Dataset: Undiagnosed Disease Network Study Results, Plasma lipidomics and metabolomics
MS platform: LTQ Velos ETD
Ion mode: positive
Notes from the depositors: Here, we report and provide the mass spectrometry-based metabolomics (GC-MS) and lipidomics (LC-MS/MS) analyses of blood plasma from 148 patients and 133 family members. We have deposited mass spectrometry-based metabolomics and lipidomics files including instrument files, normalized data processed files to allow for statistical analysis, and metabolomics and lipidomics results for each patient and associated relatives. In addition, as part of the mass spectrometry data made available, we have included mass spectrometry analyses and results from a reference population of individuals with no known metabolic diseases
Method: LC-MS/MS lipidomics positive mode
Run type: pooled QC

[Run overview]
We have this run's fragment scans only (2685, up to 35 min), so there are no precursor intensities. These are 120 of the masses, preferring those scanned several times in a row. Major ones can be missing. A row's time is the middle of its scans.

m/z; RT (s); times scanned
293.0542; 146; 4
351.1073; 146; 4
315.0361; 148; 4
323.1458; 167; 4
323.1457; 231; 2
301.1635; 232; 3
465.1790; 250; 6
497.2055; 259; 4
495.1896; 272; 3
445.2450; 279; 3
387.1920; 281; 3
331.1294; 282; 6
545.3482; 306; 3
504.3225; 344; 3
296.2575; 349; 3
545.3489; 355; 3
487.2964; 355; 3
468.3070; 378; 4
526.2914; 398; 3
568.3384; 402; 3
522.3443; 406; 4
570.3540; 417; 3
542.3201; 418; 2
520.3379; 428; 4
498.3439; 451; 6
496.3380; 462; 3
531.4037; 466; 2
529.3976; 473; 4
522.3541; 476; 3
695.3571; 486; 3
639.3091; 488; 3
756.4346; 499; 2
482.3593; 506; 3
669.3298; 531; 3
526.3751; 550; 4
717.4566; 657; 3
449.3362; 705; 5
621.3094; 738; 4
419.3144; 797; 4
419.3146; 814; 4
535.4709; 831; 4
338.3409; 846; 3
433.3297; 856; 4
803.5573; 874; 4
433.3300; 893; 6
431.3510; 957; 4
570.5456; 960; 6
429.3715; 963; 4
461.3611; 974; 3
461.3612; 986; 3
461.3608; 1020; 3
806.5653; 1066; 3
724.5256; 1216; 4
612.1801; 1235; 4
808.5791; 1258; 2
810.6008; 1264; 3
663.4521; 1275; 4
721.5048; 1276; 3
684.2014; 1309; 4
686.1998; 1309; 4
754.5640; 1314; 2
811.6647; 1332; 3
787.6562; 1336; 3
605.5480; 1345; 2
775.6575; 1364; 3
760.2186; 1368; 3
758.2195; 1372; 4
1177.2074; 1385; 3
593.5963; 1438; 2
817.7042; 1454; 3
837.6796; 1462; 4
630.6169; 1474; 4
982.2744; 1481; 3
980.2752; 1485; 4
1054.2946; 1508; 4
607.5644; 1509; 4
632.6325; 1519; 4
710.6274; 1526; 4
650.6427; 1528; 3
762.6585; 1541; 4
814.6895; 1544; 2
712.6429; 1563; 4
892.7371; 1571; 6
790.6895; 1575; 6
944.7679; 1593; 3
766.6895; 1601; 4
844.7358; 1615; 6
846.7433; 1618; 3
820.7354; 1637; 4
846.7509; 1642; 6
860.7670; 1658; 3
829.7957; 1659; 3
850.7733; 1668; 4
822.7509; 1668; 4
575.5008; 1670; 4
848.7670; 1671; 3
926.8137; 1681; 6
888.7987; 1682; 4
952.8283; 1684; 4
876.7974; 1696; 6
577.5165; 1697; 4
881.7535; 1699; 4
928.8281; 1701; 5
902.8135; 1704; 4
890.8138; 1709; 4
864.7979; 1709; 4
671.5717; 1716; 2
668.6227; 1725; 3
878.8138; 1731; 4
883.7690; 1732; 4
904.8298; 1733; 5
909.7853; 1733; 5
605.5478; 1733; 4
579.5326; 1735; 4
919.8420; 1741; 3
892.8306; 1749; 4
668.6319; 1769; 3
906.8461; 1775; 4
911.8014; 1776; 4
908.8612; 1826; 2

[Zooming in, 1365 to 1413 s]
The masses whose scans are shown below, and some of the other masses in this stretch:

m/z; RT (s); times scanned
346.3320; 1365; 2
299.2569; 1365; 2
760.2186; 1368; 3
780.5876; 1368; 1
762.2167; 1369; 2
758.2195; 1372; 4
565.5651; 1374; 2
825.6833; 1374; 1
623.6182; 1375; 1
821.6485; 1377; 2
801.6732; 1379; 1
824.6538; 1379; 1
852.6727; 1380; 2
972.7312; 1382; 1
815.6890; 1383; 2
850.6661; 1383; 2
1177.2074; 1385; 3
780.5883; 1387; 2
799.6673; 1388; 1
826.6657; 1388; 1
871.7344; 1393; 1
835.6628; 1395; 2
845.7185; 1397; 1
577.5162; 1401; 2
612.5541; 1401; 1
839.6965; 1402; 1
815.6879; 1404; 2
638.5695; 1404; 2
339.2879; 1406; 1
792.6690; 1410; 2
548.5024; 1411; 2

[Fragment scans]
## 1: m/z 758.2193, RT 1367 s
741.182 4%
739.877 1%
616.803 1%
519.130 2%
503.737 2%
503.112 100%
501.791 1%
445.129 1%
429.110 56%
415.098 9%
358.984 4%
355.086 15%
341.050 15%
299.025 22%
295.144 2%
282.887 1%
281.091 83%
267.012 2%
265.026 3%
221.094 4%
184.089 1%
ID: Reads as siloxane background ion. This scan alone may not settle the call. (p = 0.93)

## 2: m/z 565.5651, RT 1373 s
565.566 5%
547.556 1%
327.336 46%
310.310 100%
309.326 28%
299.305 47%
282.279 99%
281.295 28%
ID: Likely N-[2-(hexadecanoylamino)ethyl]octadecanamide, CCCCCCCCCCCCCCCCCC(=O)NCCNC(=O)CCCCCCCCCCCCCCC or a close isomer (C36H72N2O2, [M+H]+). (p = 0.73). Likely class: Fatty Acyls.
Peaks:
  565.566 C36H73N2O2+ (precursor)
  327.336 C20H43N2O+
  310.310 C20H40NO+
  309.326 C20H41N2+
  299.305 C18H39N2O+
  282.279 C18H36NO+
  281.295 C18H37N2+

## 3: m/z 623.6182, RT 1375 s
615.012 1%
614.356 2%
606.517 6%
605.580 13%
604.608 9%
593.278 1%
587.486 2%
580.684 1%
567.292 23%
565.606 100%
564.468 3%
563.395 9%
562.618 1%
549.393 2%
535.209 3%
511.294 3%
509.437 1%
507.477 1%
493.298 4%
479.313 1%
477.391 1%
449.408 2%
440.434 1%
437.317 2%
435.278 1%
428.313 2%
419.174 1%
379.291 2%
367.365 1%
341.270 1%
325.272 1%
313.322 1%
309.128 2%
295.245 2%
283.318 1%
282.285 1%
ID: Reads as inorganic or metal-containing ion. This scan alone may not settle the call. (p = 0.78)

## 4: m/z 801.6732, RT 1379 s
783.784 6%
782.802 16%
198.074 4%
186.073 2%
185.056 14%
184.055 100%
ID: Tentative composition C46H92N2O6P+. The selected precursor is its M+2 isotope peak.

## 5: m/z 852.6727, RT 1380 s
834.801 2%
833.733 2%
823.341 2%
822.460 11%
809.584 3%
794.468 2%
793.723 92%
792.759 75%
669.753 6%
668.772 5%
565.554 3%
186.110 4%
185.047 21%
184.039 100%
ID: Tentative composition C50H93NO7P+. The selected precursor is its M+2 isotope peak.

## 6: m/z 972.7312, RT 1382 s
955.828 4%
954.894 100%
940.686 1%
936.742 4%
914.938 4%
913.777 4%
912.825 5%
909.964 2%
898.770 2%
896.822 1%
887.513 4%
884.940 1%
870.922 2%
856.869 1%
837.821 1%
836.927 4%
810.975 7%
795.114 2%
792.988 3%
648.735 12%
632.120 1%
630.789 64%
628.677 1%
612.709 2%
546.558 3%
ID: Tentative composition C54H102NO13+. This scan alone may not settle the call.

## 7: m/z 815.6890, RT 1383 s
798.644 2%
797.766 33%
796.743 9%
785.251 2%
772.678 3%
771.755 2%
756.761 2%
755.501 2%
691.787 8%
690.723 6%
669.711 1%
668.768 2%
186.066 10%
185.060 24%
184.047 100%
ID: Tentative composition C47H94N2O6P+. The selected precursor is its M+2 isotope peak.

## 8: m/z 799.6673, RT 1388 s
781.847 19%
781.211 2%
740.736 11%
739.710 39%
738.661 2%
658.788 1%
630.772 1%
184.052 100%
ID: Probably SM 41:2;O2, C46H91N2O6P, as [M+H]+. This scan alone may not settle the call. (p = 0.80)

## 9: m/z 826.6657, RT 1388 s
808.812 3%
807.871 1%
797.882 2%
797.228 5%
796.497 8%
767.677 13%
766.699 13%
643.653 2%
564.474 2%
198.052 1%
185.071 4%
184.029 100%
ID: Tentative composition C48H93NO7P+. This scan alone may not settle the call.

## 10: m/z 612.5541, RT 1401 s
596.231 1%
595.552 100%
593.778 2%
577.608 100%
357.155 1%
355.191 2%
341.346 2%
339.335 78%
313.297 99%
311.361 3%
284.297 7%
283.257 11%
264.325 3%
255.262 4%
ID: Tentative composition C37H74NO5+. (p = 0.84) Likely class: Glycerolipids. This scan alone may not settle the call.

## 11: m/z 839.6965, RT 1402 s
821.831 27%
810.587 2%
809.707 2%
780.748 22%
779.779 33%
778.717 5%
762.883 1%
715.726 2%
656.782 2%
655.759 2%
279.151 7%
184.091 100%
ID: Composition C49H96N2O6P+; not identified further. This scan alone may not settle the call. Some main peaks are unassigned, so the spectrum may be mixed.

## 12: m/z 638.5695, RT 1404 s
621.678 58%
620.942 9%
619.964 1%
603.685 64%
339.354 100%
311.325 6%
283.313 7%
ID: Composition C39H76NO5+; not identified further. This scan alone may not settle the call. Some main peaks are unassigned, so the spectrum may be mixed.

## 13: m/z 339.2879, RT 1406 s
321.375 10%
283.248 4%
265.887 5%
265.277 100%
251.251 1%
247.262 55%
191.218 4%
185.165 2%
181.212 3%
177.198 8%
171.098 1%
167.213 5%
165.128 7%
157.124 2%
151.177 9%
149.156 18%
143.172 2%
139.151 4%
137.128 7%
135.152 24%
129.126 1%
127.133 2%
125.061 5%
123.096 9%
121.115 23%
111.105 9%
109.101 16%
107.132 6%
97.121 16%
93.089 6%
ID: Composition C21H39O3+; not identified further. This scan alone may not settle the call. Some main peaks are unassigned, so the spectrum may be mixed.

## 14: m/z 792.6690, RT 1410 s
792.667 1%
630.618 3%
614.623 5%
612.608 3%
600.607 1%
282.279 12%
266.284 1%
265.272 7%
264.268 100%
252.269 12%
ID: Probably HexCer 42:2;O2, C48H91NO8, as [M+H-H2O]+. (p = 0.82).
Peaks:
  792.667 C48H90NO7+ (precursor)
  614.623 C42H80NO+
  282.279 C18H36NO+
  264.268 C18H34N+
  252.269 C17H34N+

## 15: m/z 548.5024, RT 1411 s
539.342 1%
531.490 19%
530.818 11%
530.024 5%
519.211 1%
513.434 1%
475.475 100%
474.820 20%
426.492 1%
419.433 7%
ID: Composition C35H66NO3+; not identified further. (p = 0.97) Likely class: Fatty Acyls. This scan alone may not settle the call.

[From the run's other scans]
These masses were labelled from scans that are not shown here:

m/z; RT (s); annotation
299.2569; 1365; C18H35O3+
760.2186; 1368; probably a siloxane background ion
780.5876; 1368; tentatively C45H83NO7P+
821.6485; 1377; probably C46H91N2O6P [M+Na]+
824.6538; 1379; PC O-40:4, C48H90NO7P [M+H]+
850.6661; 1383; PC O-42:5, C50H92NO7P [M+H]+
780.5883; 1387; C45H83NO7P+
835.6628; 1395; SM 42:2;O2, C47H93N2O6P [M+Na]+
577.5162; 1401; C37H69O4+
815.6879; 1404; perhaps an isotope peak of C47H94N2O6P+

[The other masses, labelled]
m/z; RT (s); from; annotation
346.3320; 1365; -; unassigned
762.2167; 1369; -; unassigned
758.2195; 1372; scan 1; probably a siloxane background ion
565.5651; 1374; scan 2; likely N-[2-(hexadecanoylamino)ethyl]octadecanamide or an isomer, C36H72N2O2 [M+H]+, usually a lab contaminant
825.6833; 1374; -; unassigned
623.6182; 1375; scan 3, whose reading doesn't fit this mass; unassigned
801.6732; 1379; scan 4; perhaps an isotope peak of C46H92N2O6P+
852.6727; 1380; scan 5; perhaps an isotope peak of C50H93NO7P+
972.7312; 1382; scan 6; tentatively C54H102NO13+
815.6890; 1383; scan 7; perhaps an isotope peak of C47H94N2O6P+
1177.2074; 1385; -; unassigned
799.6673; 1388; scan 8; likely SM 41:2;O2, C46H91N2O6P [M+H]+
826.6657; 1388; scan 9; tentatively C48H93NO7P+
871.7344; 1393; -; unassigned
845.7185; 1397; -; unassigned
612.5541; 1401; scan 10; tentatively C37H74NO5+
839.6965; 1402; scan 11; probably C49H96N2O6P+ (the spectrum may be mixed)
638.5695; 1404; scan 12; probably C39H76NO5+ (the spectrum may be mixed)
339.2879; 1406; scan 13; probably C21H39O3+ (the spectrum may be mixed)
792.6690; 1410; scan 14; likely HexCer 42:2;O2, C48H91NO8 [M+H-H2O]+
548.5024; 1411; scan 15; probably C35H66NO3+